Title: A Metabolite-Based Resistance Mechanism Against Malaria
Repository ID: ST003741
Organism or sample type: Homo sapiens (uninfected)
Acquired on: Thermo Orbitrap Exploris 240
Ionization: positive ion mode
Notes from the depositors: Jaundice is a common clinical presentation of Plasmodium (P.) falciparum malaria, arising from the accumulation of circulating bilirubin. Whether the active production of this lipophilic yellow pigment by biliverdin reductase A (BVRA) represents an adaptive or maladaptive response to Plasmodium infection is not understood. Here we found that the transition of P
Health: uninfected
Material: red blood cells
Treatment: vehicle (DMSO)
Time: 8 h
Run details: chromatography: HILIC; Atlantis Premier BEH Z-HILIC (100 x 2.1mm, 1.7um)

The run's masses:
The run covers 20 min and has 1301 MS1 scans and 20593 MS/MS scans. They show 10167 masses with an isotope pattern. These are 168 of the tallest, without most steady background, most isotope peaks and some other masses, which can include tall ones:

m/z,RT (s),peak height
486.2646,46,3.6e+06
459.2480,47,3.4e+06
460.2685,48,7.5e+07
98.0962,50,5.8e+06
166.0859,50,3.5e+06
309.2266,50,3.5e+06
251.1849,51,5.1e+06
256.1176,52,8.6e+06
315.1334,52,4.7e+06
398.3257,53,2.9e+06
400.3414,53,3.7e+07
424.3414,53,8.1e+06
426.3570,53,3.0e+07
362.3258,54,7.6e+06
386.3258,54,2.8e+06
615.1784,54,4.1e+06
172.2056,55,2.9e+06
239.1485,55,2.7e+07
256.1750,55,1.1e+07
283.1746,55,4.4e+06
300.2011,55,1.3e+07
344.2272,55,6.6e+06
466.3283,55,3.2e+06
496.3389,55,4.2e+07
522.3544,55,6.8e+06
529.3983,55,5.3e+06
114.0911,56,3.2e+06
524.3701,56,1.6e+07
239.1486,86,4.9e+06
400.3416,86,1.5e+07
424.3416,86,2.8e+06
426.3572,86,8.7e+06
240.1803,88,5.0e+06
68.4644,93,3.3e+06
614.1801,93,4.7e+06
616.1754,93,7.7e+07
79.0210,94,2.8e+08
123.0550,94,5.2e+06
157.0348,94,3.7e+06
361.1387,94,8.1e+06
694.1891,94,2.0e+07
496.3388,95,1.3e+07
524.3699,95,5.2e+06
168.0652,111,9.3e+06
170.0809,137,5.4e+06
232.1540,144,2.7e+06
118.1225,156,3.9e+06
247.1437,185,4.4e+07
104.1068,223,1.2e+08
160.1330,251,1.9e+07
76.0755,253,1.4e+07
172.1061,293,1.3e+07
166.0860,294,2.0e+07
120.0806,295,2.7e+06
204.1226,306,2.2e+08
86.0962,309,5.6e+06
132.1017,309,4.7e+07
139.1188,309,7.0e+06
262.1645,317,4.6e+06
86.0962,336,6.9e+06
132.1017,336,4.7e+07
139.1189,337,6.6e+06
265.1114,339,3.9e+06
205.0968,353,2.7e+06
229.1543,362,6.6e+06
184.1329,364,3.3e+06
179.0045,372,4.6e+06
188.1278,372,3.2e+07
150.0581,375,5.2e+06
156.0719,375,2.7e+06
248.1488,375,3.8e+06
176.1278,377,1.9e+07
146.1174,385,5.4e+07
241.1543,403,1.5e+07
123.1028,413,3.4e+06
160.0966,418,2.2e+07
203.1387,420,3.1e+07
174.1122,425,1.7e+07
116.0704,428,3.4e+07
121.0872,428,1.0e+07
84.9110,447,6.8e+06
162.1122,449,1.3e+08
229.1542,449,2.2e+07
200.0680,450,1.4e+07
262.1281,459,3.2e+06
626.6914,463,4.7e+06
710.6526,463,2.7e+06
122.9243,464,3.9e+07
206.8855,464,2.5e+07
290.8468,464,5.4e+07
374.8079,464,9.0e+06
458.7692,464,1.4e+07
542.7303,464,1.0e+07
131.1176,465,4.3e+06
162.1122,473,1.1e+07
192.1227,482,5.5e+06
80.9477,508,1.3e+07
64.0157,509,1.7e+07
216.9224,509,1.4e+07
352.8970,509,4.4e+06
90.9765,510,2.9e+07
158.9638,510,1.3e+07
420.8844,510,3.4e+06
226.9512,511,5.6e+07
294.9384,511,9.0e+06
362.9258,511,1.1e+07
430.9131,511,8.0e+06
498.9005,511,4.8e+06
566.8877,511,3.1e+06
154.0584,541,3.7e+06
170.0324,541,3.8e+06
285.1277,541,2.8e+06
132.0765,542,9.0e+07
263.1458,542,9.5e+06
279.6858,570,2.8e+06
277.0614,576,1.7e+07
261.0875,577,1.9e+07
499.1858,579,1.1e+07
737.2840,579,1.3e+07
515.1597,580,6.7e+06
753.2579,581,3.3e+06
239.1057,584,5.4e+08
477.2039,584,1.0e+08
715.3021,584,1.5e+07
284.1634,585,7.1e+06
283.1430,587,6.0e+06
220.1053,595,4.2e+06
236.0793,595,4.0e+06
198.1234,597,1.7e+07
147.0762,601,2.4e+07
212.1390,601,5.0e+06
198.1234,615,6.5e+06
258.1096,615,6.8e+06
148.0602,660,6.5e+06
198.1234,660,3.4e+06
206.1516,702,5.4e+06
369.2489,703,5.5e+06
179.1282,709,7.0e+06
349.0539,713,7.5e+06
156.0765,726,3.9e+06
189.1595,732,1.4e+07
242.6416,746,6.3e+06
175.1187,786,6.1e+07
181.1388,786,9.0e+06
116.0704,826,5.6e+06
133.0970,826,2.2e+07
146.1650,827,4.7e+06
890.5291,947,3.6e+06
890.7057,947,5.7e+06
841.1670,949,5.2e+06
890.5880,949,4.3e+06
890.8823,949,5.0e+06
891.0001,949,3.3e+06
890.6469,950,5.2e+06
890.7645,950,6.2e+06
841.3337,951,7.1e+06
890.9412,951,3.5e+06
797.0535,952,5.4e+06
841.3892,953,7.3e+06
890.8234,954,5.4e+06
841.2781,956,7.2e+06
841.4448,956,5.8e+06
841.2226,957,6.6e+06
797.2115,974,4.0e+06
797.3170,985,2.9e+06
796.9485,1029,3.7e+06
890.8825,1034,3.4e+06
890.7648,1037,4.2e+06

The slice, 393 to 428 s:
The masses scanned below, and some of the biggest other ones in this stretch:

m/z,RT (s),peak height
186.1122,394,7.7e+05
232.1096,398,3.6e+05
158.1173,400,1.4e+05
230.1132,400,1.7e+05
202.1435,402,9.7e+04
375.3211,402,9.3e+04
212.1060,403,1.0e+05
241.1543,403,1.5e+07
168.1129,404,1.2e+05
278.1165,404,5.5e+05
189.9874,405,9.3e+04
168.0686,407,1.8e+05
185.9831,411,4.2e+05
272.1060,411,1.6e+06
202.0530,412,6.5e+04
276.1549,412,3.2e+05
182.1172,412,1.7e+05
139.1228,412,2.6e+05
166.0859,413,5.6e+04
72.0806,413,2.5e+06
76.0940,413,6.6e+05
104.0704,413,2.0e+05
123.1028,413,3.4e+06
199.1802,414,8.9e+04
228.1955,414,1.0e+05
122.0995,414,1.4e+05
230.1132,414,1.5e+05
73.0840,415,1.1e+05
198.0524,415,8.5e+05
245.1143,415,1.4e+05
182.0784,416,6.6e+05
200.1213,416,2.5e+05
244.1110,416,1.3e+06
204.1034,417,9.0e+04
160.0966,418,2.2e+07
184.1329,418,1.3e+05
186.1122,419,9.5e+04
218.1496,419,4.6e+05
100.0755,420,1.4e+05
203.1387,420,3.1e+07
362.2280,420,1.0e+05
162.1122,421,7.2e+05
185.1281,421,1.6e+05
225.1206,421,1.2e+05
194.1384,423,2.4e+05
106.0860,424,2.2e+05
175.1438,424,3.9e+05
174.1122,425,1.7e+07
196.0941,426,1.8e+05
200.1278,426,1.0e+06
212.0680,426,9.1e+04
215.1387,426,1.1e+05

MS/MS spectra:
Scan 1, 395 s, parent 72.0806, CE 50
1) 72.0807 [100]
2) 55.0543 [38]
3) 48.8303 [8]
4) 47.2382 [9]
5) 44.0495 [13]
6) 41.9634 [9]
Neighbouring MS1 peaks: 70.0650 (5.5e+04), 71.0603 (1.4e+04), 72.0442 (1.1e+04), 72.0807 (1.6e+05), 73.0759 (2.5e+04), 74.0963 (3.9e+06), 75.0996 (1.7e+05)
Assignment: C4H10N+; most likely C4H9N as [M+H]+. No structure assigned. Confidence 0.85.
Ranked candidates for C4H9N [M+H]+: Pyrrolidine, C1CCNC1, p=0.18; none of these, p=0.82
Fragment ions: 72.0807 = C4H10N+ precursor; 55.0543 = C4H7+ (loss of NH3); 44.0495 = C2H6N+ (loss of C2H4)

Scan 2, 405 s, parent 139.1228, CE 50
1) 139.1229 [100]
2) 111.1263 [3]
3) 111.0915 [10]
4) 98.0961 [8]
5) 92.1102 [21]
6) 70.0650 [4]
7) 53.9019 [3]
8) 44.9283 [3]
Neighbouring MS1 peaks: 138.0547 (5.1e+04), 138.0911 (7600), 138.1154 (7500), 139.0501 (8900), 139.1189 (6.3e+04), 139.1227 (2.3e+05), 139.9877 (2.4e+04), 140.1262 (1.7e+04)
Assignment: The ion is C8H15N2+.

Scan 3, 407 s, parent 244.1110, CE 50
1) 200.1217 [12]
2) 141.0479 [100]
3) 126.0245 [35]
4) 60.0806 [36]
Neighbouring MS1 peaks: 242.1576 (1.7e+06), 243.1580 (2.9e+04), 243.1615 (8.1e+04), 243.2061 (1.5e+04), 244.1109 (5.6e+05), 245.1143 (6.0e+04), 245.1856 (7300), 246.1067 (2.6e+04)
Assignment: [M+H]+ of C10H17N3O2S, probably S-methyl-ergothioneine, CSc1ncc(CC(C(=O)[O-])[N+](C)(C)C)[nH]1. Confidence 0.81. Class: Carboxylic acids and derivatives.
Ranked candidates for C10H17N3O2S [M+H]+: S-methyl-ergothioneine, CSc1ncc(CC(C(=O)[O-])[N+](C)(C)C)[nH]1, p=0.81; none of these, p=0.19
Fragment ions: 200.1217 = C9H18N3S+ (loss of CO2); 141.0479 = C6H9N2S+; 126.0245 = C5H6N2S+•; 60.0806 = C3H10N+ protonated trimethylamine

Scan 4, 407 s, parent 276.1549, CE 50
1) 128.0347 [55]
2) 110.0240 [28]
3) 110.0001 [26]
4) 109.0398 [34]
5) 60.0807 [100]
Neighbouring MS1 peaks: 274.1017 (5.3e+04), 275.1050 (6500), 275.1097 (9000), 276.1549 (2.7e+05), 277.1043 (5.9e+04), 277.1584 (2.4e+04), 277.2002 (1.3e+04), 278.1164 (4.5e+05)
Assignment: Tentative composition C11H22N3O5+. Confidence 0.52.
Fragment ions: 128.0347 = C5H6NO3+; 110.0240 = C5H4NO2+; 109.0398 = C5H5N2O+; 60.0807 = C3H10N+

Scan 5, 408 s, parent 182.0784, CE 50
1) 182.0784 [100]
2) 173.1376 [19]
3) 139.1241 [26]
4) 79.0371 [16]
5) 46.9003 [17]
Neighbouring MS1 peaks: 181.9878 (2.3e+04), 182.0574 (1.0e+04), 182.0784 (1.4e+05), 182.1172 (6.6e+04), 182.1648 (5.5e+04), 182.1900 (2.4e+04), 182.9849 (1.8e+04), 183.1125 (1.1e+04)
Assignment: Tentative composition C7H13NNaO3+. This scan alone may not settle the call. The spectrum may be mixed.

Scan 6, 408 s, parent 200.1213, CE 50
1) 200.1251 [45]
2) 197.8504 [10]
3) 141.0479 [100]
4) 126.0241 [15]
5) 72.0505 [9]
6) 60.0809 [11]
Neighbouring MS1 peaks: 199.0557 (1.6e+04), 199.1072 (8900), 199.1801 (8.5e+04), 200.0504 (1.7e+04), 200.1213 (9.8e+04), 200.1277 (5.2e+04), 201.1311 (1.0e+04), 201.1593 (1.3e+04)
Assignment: Appears at about the same time as scan 3, whose fragments include this mass, so it may be a piece formed before the scan. Going by this scan only: Tentative composition C9H18N3S+. Confidence 0.77.
Fragment ions: 141.0479 = C6H9N2S+ (loss of C3H9N); 126.0241 = C5H6N2S+•; 60.0809 = C3H10N+

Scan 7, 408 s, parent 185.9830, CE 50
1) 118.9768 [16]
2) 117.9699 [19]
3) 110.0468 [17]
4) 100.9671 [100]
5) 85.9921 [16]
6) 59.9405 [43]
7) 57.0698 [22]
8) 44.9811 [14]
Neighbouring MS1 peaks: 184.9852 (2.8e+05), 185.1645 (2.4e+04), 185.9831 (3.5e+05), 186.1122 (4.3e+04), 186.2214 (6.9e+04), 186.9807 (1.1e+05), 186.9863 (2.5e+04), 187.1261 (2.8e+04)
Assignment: Reads as inorganic or metal-containing ion. Confidence 0.80.

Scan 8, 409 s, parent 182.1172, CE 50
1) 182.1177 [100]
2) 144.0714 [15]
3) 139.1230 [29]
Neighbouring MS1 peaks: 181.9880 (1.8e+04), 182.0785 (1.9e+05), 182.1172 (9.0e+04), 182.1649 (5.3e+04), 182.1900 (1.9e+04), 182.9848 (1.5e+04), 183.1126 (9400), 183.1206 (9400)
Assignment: Tentative composition C10H16NO2+. This scan alone may not settle the call. The spectrum may be mixed.

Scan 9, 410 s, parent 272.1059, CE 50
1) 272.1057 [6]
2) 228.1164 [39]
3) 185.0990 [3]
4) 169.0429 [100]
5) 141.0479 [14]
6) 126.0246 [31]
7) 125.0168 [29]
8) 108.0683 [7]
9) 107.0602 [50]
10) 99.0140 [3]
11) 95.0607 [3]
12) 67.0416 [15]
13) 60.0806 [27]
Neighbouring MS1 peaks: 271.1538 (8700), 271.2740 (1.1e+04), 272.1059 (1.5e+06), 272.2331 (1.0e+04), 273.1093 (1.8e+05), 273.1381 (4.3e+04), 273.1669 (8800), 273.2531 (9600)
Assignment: The ion is C11H18N3O3S+. Confidence 1.00. Class: Carboxylic acids and derivatives.
Fragment ions: 272.1057 = C11H18N3O3S+ precursor; 228.1164 = C10H18N3OS+ (loss of CO2); 169.0429 = C7H9N2OS+; 141.0479 = C6H9N2S+; 126.0246 = C5H6N2S+•; 125.0168 = C5H5N2S+; 107.0602 = C6H7N2+; 60.0806 = C3H10N+

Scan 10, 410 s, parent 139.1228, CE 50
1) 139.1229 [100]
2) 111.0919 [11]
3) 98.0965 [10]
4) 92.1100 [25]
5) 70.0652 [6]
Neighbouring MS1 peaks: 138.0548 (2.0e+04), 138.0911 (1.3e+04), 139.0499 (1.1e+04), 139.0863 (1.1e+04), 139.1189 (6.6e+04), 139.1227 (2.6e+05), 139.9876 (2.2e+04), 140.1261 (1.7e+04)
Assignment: The ion is C8H15N2+. Confidence 0.99.
Fragment ions: 139.1229 = C8H15N2+ precursor; 111.0919 = C6H11N2+ (loss of C2H4); 98.0965 = C6H12N+ (loss of C2H3N); 70.0652 = C4H8N+ (loss of C4H7N)

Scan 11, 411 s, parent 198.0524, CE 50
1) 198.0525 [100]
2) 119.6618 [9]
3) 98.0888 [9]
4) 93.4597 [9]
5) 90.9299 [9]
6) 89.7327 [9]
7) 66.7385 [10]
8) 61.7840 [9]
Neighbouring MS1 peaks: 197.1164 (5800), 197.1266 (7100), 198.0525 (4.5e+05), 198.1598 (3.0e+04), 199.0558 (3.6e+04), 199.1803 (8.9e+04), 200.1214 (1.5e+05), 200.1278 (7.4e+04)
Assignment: Comes out with scan 5, and the two masses fit one molecule, C7H13NO3, as [M+Na]+ there and [M+K]+ here. The ion is then C7H13KNO3+.

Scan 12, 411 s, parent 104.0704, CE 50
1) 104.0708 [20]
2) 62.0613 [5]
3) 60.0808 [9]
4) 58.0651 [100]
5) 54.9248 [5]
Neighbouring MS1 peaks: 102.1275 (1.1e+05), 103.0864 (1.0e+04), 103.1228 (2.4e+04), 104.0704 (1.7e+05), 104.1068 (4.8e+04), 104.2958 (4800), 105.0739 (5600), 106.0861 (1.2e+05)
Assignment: C4H10NO2+; most likely C4H9NO2 as [M+H]+. No structure assigned. Confidence 0.76. Class: Carboxylic acids and derivatives.
Fragment ions: 104.0708 = C4H10NO2+ precursor; 60.0808 = C3H10N+ (loss of CO2); 58.0651 = C3H8N+ (loss of CH2O2)

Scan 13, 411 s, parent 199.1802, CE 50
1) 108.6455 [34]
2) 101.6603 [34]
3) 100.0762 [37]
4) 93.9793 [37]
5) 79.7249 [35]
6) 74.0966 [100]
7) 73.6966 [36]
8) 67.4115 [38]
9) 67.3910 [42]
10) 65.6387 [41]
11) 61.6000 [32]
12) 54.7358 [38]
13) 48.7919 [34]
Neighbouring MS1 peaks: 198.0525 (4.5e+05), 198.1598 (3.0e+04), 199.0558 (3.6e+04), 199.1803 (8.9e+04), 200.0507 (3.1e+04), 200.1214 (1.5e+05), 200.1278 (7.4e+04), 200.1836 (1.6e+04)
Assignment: C11H23N2O+; most likely C11H22N2O as [M+H]+. No structure assigned. Some main peaks are unassigned, so the spectrum may be mixed.

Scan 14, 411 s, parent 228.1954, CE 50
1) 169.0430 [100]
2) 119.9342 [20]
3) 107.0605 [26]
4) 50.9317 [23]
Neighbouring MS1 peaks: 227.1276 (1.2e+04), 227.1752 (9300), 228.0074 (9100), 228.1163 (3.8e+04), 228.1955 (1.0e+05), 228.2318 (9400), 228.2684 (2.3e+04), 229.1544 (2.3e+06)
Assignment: Tentative composition C13H26NO2+. Some main peaks are unassigned, so the spectrum may be mixed.

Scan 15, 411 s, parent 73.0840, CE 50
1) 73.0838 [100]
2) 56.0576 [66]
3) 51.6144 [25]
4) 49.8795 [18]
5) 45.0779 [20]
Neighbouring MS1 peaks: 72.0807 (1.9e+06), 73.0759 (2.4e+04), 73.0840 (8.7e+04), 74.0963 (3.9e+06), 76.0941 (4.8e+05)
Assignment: The ion is C4H10N+. The selected precursor is its M+1 isotope peak.

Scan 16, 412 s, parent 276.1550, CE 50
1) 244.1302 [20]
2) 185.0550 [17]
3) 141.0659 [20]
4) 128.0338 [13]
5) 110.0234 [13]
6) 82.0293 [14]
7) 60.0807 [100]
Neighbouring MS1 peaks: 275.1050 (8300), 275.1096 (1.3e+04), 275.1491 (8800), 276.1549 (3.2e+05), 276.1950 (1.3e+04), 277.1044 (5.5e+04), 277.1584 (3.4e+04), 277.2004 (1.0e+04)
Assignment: Tentative composition C11H22N3O5+. This scan alone may not settle the call. Confidence 0.81.
Fragment ions: 141.0659 = C6H9N2O2+; 128.0338 = C5H6NO3+; 110.0234 = C5H4NO2+; 82.0293 = C4H4NO+; 60.0807 = C3H10N+

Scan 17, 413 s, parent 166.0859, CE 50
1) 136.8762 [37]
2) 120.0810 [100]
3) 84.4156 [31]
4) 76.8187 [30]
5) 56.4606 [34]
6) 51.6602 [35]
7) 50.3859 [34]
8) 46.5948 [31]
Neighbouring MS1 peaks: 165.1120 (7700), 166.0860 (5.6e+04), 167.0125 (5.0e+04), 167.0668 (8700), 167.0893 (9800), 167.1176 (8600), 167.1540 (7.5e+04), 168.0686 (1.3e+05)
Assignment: The ion is C9H12NO2+. This scan alone may not settle the call. Some main peaks are unassigned, so the spectrum may be mixed.

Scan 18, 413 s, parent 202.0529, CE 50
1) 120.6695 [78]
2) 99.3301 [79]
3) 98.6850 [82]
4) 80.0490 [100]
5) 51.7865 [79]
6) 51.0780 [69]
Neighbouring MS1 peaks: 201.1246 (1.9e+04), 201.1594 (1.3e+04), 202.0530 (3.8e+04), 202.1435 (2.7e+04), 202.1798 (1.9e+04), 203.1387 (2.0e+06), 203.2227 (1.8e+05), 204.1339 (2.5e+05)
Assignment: The ion is C8H12NO3S+. This scan alone may not settle the call. Some main peaks are unassigned, so the spectrum may be mixed. The spectrum may be mixed.

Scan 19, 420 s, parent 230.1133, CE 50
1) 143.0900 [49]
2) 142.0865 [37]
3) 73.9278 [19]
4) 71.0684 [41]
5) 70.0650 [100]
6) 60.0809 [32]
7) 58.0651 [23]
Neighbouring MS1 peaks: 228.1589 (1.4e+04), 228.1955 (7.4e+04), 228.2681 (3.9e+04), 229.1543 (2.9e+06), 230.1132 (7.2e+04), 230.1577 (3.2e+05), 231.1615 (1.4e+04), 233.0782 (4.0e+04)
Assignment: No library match. Formula: undetermined. Low-mass fragments fit 142.0865 C7H12NO2+, 70.0650 C4H8N+, 60.0809 C3H10N+, 58.0651 C3H8N+. Commonly read as 70.0650 (proline immonium), though other structures fit. The spectrum may be mixed.

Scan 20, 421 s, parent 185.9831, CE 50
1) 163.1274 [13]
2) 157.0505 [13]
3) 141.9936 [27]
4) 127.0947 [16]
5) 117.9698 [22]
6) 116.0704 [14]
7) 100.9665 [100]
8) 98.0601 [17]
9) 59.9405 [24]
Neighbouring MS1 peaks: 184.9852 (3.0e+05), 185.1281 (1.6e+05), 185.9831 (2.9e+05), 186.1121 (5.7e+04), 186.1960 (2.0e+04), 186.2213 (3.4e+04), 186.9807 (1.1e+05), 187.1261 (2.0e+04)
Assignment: Reads as inorganic or metal-containing ion. Confidence 0.80.

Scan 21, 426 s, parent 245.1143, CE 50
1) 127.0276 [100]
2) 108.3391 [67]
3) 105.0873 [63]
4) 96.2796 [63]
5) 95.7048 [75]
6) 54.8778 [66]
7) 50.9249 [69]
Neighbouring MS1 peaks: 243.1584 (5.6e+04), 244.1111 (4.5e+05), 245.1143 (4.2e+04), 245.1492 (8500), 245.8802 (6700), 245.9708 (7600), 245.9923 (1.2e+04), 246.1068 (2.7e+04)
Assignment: Tentative composition C10H18N3O2S+. The selected precursor is its M+1 isotope peak.

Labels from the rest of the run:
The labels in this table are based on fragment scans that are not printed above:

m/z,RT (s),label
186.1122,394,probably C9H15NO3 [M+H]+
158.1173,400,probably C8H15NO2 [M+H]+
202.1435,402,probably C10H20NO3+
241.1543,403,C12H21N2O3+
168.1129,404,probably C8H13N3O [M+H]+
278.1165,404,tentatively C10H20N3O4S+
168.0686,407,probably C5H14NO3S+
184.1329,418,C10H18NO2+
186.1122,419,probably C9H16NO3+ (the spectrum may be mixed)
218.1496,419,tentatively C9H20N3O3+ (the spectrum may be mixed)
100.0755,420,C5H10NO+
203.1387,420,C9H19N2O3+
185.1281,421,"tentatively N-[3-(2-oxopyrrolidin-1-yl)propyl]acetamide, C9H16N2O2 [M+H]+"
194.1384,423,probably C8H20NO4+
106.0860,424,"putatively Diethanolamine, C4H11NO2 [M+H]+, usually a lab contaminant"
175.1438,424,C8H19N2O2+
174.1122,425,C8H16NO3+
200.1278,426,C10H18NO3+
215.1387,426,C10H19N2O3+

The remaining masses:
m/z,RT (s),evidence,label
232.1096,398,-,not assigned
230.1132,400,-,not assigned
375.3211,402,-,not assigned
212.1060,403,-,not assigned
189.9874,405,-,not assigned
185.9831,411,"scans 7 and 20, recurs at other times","probably an inorganic or metal-containing ion (perhaps background, or a peak's tail)"
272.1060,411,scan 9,C11H18N3O3S+
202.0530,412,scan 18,probably C8H12NO3S+ (the spectrum may be mixed)
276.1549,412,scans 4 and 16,tentatively C11H22N3O5+
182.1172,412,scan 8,tentatively C10H16NO2+ (the spectrum may be mixed)
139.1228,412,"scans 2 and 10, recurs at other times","probably C8H15N2+ (perhaps background, or a peak's tail)"
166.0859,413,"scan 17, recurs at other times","probably C9H12NO2+ (the spectrum may be mixed) (perhaps background, or a peak's tail)"
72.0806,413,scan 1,probably C4H9N [M+H]+
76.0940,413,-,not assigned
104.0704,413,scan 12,probably C4H9NO2 [M+H]+
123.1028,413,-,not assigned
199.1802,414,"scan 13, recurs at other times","probably C11H22N2O [M+H]+ (the spectrum may be mixed) (perhaps background, or a peak's tail)"
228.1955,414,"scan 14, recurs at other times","tentatively C13H26NO2+ (the spectrum may be mixed) (perhaps background, or a peak's tail)"
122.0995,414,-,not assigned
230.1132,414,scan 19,not assigned
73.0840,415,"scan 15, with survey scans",probably an isotope peak of 72.0806
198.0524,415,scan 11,"probably C7H13KNO3+, which with 160.0966 and 182.0784 fits [M+K]+ of C7H13NO3"
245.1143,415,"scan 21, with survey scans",probably an isotope peak of 244.1110
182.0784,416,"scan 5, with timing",probably [M+Na]+ of the molecule that gives 198.0524 (C7H13NO3)
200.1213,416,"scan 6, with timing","C9H18N3S+, probably an in-source fragment of the molecule that gives 244.1110 (likely S-methyl-ergothioneine)"
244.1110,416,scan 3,"likely S-methyl-ergothioneine, C10H17N3O2S [M+H]+"
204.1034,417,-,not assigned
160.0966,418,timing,probably [M+H]+ of the molecule that gives 198.0524 (C7H13NO3)
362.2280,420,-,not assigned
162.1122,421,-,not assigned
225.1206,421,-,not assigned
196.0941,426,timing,probably [M+Na]+ of the molecule that gives 174.1122 (C8H15NO3)
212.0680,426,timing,probably [M+K]+ of the molecule that gives 174.1122 (C8H15NO3)

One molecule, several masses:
- At 415 s, 3 masses probably come from one molecule, C7H13NO3: 198.0524 [M+K]+, 160.0966 [M+H]+ and 182.0784 [M+Na]+.
- At 416 s, 2 masses probably come from one molecule, likely S-methyl-ergothioneine (C10H17N3O2S): 244.1110 [M+H]+ and 200.1213 fragment.
- At 425 s, 3 masses probably come from one molecule, C8H15NO3: 174.1122 [M+H]+, 196.0941 [M+Na]+ and 212.0680 [M+K]+.